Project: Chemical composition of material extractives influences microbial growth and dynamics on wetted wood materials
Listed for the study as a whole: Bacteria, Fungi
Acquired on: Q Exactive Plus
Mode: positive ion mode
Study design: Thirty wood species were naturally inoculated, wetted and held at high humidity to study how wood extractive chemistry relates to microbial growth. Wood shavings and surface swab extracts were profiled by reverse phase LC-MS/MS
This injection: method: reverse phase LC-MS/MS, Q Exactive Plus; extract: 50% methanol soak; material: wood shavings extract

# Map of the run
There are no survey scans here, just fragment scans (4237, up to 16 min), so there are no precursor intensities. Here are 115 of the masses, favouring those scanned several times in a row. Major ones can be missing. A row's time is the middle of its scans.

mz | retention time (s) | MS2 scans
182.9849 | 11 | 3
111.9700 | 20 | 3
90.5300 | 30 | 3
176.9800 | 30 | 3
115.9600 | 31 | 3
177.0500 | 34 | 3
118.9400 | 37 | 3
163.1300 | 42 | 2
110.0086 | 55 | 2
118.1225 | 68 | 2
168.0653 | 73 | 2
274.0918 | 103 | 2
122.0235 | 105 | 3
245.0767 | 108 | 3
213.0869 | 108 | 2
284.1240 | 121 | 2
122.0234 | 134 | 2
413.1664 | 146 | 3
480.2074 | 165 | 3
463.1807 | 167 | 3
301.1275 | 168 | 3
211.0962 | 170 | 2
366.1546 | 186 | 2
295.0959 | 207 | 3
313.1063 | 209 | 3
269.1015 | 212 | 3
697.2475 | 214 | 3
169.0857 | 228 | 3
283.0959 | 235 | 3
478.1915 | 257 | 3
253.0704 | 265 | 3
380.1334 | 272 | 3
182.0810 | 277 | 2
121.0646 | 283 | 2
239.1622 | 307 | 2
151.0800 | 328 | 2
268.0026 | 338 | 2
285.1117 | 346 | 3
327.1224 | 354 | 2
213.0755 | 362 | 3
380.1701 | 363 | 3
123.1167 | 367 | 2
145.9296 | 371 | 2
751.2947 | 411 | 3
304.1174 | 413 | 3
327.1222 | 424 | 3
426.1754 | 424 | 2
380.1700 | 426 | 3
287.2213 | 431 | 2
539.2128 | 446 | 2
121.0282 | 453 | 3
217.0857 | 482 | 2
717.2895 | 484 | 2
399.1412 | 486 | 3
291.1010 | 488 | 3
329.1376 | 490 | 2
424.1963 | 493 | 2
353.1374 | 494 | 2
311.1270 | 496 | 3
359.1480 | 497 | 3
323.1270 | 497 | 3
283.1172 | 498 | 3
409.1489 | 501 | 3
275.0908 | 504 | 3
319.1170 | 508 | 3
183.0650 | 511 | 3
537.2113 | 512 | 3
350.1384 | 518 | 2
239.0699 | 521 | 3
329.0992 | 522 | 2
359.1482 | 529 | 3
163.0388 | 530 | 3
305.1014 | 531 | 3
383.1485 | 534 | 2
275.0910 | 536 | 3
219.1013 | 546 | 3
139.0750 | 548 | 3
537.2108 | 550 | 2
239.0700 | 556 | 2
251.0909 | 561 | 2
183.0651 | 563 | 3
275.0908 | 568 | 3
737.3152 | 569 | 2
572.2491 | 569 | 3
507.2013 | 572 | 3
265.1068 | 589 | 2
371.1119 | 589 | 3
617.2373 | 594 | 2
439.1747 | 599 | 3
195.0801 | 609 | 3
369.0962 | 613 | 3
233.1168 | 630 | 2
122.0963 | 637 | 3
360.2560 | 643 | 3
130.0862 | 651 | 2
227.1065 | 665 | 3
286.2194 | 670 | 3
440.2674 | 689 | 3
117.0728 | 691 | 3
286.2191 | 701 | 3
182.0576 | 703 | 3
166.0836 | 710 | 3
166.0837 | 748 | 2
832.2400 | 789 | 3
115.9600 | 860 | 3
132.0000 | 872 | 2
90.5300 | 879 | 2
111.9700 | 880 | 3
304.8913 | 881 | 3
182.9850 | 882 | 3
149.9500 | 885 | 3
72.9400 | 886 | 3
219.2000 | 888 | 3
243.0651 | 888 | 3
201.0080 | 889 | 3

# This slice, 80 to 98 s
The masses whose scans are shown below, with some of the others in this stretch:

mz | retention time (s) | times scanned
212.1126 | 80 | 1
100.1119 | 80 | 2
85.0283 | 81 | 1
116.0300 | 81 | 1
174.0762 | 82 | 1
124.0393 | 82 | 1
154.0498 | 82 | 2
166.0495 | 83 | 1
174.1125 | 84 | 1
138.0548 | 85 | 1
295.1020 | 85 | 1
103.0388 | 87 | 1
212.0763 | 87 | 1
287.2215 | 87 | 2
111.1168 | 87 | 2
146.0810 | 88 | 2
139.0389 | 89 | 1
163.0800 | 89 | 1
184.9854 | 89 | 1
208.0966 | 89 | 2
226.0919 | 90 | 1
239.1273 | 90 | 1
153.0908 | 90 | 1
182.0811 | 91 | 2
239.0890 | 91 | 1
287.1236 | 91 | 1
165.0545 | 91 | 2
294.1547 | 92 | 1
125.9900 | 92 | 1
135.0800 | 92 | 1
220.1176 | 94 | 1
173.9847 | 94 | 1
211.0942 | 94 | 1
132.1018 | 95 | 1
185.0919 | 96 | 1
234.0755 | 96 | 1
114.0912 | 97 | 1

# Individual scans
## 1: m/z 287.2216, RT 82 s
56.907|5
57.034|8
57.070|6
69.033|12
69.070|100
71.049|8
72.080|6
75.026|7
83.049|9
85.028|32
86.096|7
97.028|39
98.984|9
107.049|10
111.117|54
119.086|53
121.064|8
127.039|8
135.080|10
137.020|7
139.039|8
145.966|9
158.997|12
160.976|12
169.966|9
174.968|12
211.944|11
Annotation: [M+H]+ of C16H30O4, probably 2,2,4-Trimethyl-1,3-pentadienol diisobutyrate, CC(C)C(=O)OCC(C)(C)C(OC(=O)C(C)C)C(C)C. Estimated probability 0.78.
Ranked candidates for C16H30O4 [M+H]+: 2,2,4-Trimethyl-1,3-pentadienol diisobutyrate, CC(C)C(=O)OCC(C)(C)C(OC(=O)C(C)C)C(C)C, p=0.78; 2,4,4-trimethylpentane-1,3-diyl bis(2-methylpropanoate), CC(C)C(=O)OCC(C)C(OC(=O)C(C)C)C(C)(C)C, p=0.03; not listed, p=0.19
Peak formulas, by exact mass: 135.080: C9H11O+; 127.039: C6H7O3+; 121.064: C8H9O+; 119.086: C9H11+; 111.117: C8H15+; 107.049: C7H7O+; 97.028: C5H5O2+; 85.028: C4H5O2+; 83.049: C5H7O+; 71.049: C4H7O+ from *C(=O)C(C)C; 69.070: C5H9+; 69.033: C4H5O+; 57.070: C4H9+; 57.034: C3H5O+

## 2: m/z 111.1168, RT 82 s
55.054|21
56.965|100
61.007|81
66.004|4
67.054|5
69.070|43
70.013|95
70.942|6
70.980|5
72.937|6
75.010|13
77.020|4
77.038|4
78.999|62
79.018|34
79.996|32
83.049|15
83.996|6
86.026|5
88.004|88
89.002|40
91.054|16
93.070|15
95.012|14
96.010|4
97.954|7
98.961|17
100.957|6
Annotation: Ion formula probably C8H15+. This spectrum alone may not be enough to confirm it. Much of the strong signal is not assigned to this ion.

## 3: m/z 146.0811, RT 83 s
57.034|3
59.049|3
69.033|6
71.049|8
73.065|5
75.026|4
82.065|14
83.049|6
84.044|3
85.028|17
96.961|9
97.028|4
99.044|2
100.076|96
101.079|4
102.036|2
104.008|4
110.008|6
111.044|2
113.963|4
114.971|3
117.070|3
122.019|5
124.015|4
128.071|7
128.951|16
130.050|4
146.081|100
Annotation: C6H12NO3+; most likely C6H11NO3 as [M+H]+. No structure assigned. Estimated probability 0.93. Likely class: Carboxylic acids and derivatives.
Peak formulas, by exact mass: 146.081: C6H12NO3+ (precursor); 128.071: C6H10NO2+; 100.076: C5H10NO+; 97.028: C5H5O2+; 85.028: C4H5O2+; 83.049: C5H7O+; 82.065: C5H8N+; 73.065: C4H9O+; 71.049: C4H7O+; 69.033: C4H5O+

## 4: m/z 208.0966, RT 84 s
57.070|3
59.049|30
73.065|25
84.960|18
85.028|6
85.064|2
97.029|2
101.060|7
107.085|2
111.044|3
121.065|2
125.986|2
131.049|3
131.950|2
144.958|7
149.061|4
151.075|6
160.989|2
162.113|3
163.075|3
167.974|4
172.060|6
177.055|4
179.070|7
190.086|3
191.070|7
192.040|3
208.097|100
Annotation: Ion formula C11H14NO3+; adduct and structure open. Estimated probability 1.00.
Peak formulas, by exact mass: 208.097: C11H14NO3+ (precursor); 191.070: C11H11O3+; 190.086: C11H12NO2+; 179.070: C10H11O3+; 177.055: C10H9O3+; 163.075: C10H11O2+; 151.075: C9H11O2+; 149.061: C9H9O2+; 131.049: C9H7O+; 121.065: C8H9O+; 111.044: C6H7O2+; 107.085: C8H11+; 101.060: C5H9O2+; 97.029: C5H5O2+; 85.064: C5H9O+; 85.028: C4H5O2+; 73.065: C4H9O+; 59.049: C3H7O+; 57.070: C4H9+

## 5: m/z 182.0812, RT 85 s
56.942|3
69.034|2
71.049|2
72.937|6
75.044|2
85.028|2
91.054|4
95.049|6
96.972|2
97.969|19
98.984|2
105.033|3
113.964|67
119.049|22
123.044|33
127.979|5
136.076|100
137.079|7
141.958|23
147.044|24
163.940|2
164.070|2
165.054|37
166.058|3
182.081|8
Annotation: Best structure, with high confidence: Tyrosine, NC(Cc1ccc(O)cc1)C(=O)O (C9H11NO3, [M+H]+). Estimated probability 0.92.
Ranked candidates for C9H11NO3 [M+H]+: Tyrosine, NC(Cc1ccc(O)cc1)C(=O)O, p=0.92; not listed, p=0.08
Peak formulas, by exact mass: 182.081: C9H12NO3+ (precursor); 165.054: C9H9O3+; 147.044: C9H7O2+; 136.076: C8H10NO+ tyrosine immonium; 123.044: C7H7O2+; 119.049: C8H7O+; 95.049: C6H7O+ from *c1ccc(O)cc1; 91.054: C7H7+ benzyl/tropylium

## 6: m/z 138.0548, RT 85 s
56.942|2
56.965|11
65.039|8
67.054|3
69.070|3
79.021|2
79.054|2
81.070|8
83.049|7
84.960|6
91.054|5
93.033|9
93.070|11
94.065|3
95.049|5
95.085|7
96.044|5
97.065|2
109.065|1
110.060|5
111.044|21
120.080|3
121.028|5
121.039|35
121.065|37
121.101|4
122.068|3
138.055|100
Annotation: Ion formula C7H8NO2+; adduct and structure open.

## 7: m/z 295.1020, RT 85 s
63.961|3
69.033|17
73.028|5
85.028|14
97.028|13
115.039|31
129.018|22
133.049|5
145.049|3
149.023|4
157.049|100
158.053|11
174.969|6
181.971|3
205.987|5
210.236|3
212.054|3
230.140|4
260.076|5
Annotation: Ion formula probably C11H19O9+. Estimated probability 0.53.
Peak formulas, by exact mass: 157.049: C7H9O4+; 149.023: C8H5O3+; 133.049: C5H9O4+; 129.018: C5H5O4+; 115.039: C5H7O3+; 97.028: C5H5O2+; 85.028: C4H5O2+; 73.028: C3H5O2+; 69.033: C4H5O+

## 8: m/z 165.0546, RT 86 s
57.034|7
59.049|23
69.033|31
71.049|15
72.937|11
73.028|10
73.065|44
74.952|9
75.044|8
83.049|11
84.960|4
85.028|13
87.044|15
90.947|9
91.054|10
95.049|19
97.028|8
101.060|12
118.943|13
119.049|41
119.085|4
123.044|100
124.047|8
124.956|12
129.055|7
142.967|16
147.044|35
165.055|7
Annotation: Elutes with scan 5, and together they fit one molecule, C9H11NO3, as [M+H]+ there and [M+H-NH3]+ here. That would make the ion C9H9O3+.
Peak formulas, by exact mass: 165.055: C9H9O3+ (precursor); 147.044: C9H7O2+; 123.044: C7H7O2+; 119.049: C8H7O+; 97.028: C5H5O2+; 95.049: C6H7O+; 91.054: C7H7+; 85.028: C4H5O2+; 83.049: C5H7O+; 73.028: C3H5O2+; 69.033: C4H5O+; 57.034: C3H5O+

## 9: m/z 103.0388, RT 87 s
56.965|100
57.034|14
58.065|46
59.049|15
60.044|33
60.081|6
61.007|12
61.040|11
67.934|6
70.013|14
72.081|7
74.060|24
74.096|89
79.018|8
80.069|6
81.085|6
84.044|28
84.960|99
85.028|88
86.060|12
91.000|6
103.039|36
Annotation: C4H7O3+; most likely C4H6O3 as [M+H]+. No structure assigned.

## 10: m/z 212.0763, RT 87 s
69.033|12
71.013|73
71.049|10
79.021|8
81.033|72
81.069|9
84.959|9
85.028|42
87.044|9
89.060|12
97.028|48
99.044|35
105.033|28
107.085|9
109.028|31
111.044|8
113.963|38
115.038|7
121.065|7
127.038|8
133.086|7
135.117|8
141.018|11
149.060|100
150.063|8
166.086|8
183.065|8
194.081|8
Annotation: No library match. No confident formula.

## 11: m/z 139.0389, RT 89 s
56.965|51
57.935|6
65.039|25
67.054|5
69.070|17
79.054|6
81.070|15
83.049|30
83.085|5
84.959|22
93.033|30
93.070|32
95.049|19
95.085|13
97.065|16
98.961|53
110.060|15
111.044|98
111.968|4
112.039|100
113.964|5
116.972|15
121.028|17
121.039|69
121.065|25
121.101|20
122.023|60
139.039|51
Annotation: C7H7O3+; most likely C7H6O3 as [M+H]+. No structure assigned. Much of the strong signal is not assigned to this ion.

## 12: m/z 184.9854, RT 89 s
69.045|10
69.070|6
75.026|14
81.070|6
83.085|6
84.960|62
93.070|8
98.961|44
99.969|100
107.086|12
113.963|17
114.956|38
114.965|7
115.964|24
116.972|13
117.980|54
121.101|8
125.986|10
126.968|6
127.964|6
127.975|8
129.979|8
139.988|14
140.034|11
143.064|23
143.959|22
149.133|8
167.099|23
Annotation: Likely inorganic or metal-containing ion. Estimated probability 0.80.

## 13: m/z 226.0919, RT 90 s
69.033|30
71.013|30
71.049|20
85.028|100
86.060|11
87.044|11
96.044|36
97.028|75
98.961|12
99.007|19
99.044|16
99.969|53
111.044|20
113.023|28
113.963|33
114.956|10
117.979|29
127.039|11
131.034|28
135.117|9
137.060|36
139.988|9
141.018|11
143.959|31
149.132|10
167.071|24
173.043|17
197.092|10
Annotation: Ion formula C7H16NO7+; adduct and structure open. Estimated probability 0.98.
Peak formulas, by exact mass: 173.043: C7H9O5+; 141.018: C6H5O4+; 131.034: C5H7O4+; 127.039: C6H7O3+; 113.023: C5H5O3+; 111.044: C6H7O2+; 99.044: C5H7O2+; 99.007: C4H3O3+; 97.028: C5H5O2+; 87.044: C4H7O2+; 85.028: C4H5O2+; 71.049: C4H7O+; 71.013: C3H3O2+; 69.033: C4H5O+

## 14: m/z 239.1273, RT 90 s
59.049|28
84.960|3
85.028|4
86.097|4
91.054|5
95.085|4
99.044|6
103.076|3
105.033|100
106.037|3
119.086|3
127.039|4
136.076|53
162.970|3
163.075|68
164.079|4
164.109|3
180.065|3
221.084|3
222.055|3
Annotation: C13H19O4+; most likely C13H18O4 as [M+H]+. No structure assigned. Estimated probability 0.95.
Ranked candidates for C13H18O4 [M+H]+: 2-[2-(2-methoxyethoxy)ethoxy]-1-phenylethanone, COCCOCCOCC(=O)c1ccccc1, p=0.14; 1-(2-hydroxypropoxy)propan-2-yl benzoate, CC(O)COCC(C)OC(=O)c1ccccc1, p=0.09; not listed, p=0.77
Peak formulas, by exact mass: 163.075: C10H11O2+; 105.033: C7H5O+; 99.044: C5H7O2+; 95.085: C7H11+; 91.054: C7H7+; 59.049: C3H7O+

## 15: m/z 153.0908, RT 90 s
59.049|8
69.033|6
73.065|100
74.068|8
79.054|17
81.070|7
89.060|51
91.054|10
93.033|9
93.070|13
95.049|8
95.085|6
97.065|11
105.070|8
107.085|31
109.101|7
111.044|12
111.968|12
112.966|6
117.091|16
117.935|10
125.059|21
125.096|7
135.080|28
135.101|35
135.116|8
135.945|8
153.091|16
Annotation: C9H13O2+; most likely C9H12O2 as [M+H]+. No structure assigned. Estimated probability 0.75.
Peak formulas, by exact mass: 153.091: C9H13O2+ (precursor); 135.080: C9H11O+; 125.096: C8H13O+; 125.059: C7H9O2+; 111.044: C6H7O2+; 109.101: C8H13+; 107.085: C8H11+; 105.070: C8H9+; 97.065: C6H9O+; 95.085: C7H11+; 95.049: C6H7O+; 93.070: C7H9+; 93.033: C6H5O+; 91.054: C7H7+; 81.070: C6H9+; 79.054: C6H7+; 73.065: C4H9O+; 69.033: C4H5O+; 59.049: C3H7O+

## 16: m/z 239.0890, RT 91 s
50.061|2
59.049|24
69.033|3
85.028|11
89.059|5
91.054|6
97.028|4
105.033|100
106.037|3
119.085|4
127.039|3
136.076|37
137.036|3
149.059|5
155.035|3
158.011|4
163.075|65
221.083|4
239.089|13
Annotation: Ion formula probably C10H16NaO5+. Estimated probability 0.53.
Peak formulas, by exact mass: 239.089: C10H16NaO5+ (precursor); 163.075: C10H11O2+; 149.059: C9H9O2+; 105.033: C7H5O+; 97.028: C5H5O2+; 91.054: C7H7+; 89.059: C4H9O2+; 85.028: C4H5O2+; 59.049: C3H7O+

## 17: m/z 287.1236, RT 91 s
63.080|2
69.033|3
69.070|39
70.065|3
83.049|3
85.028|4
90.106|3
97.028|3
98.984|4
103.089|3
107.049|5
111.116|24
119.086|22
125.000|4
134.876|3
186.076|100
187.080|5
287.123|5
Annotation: C12H19N2O6+; most likely C12H18N2O6 as [M+H]+. No structure assigned. Estimated probability 0.73. Likely class: Carboxylic acids and derivatives.
Ranked candidates: O=C(O)C1CCN1CCC(C(=O)O)N1CCC1C(=O)O as [M+H]+ (in silico), p=0.10; Deoxymugineic acid (DMA), O=C(O)C(O)CCNC(CCN1CCC1C(=O)O)C(=O)O as [M+H-H2O]+, p=0.10; not listed, p=0.80
Peak formulas, by exact mass: 287.123: C12H19N2O6+ (precursor); 186.076: C8H12NO4+; 119.086: C9H11+; 111.116: C8H15+; 107.049: C7H7O+; 85.028: C4H5O2+; 69.070: C5H9+

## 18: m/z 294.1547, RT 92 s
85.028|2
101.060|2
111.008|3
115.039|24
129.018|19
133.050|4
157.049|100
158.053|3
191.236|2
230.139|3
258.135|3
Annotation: [M+NH4]+ of C12H20O7, probably Triethyl citrate, CCOC(=O)CC(O)(CC(=O)OCC)C(=O)OCC. Estimated probability 0.87.
Ranked candidates for C12H20O7 [M+NH4]+: Triethyl citrate, CCOC(=O)CC(O)(CC(=O)OCC)C(=O)OCC, p=0.87; not listed, p=0.13
Peak formulas, by exact mass: 157.049: C7H9O4+; 129.018: C5H5O4+; 115.039: C5H7O3+

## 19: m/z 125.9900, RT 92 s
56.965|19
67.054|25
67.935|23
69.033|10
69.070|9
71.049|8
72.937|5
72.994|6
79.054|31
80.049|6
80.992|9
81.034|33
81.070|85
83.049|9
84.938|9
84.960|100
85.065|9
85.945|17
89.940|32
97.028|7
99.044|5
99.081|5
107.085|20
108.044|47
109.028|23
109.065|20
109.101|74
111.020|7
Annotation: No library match. No confident formula.

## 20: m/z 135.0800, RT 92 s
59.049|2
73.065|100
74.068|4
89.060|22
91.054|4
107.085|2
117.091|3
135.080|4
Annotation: Ion formula C9H11O+; adduct and structure open.

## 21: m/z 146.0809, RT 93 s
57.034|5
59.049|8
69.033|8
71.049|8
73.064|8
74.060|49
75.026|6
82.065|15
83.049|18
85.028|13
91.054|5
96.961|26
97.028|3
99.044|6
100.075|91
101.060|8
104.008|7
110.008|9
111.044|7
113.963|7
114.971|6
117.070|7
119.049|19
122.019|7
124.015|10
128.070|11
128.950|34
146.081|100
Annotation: C6H12NO3+; most likely C6H11NO3 as [M+H]+. No structure assigned. Estimated probability 0.90.
Peak formulas, by exact mass: 146.081: C6H12NO3+ (precursor); 128.070: C6H10NO2+; 111.044: C6H7O2+; 101.060: C5H9O2+; 100.075: C5H10NO+; 99.044: C5H7O2+; 85.028: C4H5O2+; 83.049: C5H7O+; 82.065: C5H8N+; 74.060: C3H8NO+; 73.064: C4H9O+; 71.049: C4H7O+; 69.033: C4H5O+; 59.049: C3H7O+; 57.034: C3H5O+

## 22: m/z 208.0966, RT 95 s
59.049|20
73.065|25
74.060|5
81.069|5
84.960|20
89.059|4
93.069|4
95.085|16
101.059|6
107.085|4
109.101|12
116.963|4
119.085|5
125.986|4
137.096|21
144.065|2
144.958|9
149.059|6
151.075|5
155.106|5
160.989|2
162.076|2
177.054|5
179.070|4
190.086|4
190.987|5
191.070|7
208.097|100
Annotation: Ion formula C11H14NO3+; adduct and structure open. Estimated probability 1.00.
Ranked candidates for C11H13NO3 [M+H]+: Hydrastinine, CN1CCc2cc3c(cc2C1O)OCO3, p=0.16; not listed, p=0.84
Peak formulas, by exact mass: 208.097: C11H14NO3+ (precursor); 191.070: C11H11O3+; 190.086: C11H12NO2+; 179.070: C10H11O3+; 177.054: C10H9O3+; 151.075: C9H11O2+; 149.059: C9H9O2+; 144.065: C6H10NO3+; 137.096: C9H13O+; 119.085: C9H11+; 109.101: C8H13+; 107.085: C8H11+; 101.059: C5H9O2+; 95.085: C7H11+; 93.069: C7H9+; 81.069: C6H9+; 74.060: C3H8NO+; 73.065: C4H9O+; 59.049: C3H7O+

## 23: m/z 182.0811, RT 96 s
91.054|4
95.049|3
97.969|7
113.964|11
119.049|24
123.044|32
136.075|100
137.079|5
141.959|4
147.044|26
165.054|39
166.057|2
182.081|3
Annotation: [M+H]+, C9H11NO3, NC(Cc1ccc(O)cc1)C(=O)O, Tyrosine [level 2].
Peak formulas, by exact mass: 182.081: C9H12NO3+ (precursor); 165.054: C9H9O3+; 147.044: C9H7O2+; 136.075: C8H10NO+; 123.044: C7H7O2+; 119.049: C8H7O+; 95.049: C6H7O+; 91.054: C7H7+

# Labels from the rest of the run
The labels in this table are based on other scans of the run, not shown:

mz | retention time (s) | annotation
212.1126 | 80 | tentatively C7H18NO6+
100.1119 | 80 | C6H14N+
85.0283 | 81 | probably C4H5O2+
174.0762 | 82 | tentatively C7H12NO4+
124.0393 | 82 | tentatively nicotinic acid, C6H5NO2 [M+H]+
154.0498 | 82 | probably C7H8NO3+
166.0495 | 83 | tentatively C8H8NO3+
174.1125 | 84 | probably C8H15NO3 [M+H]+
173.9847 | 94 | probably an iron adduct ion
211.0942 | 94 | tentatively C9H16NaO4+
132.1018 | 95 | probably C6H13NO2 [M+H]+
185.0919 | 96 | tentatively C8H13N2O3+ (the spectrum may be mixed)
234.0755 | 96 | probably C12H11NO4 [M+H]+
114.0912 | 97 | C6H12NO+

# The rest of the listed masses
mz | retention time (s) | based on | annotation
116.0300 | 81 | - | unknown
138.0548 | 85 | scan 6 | probably C7H8NO2+
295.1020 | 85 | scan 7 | tentatively C11H19O9+
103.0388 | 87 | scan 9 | probably C4H6O3 [M+H]+
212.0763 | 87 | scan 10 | unknown
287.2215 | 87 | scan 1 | likely 2,2,4-Trimethyl-1,3-pentadienol diisobutyrate, C16H30O4 [M+H]+, usually a lab contaminant
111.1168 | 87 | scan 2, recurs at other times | tentatively C8H15+ (the spectrum may be mixed) (perhaps background, or a peak's tail)
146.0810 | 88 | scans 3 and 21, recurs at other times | probably C6H11NO3 [M+H]+ (perhaps background, or a peak's tail)
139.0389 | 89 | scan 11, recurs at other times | probably C7H6O3 [M+H]+ (the spectrum may be mixed) (perhaps background, or a peak's tail)
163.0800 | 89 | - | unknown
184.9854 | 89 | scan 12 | probably an inorganic or metal-containing ion
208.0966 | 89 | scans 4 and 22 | C11H14NO3+
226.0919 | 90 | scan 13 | C7H16NO7+
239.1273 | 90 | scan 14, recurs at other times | probably C13H18O4 [M+H]+ (perhaps background, or a peak's tail)
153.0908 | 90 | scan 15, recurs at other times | probably C9H12O2 [M+H]+ (perhaps background, or a peak's tail)
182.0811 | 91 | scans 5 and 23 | Tyrosine, C9H11NO3 [M+H]+
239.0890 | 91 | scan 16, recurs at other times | tentatively C10H16NaO5+ (perhaps background, or a peak's tail)
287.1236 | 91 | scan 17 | probably C12H18N2O6 [M+H]+
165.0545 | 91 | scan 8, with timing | probably [M+H-NH3]+ of the molecule that gives 182.0811 (Tyrosine)
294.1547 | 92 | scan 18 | likely Triethyl citrate, C12H20O7 [M+NH4]+, usually a lab contaminant
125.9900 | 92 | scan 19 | unknown
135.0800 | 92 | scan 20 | probably C9H11O+
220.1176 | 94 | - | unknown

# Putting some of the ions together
- At 91 s, 2 masses probably come from one molecule, Tyrosine (C9H11NO3): 182.0811 [M+H]+ and 165.0545 [M+H-NH3]+.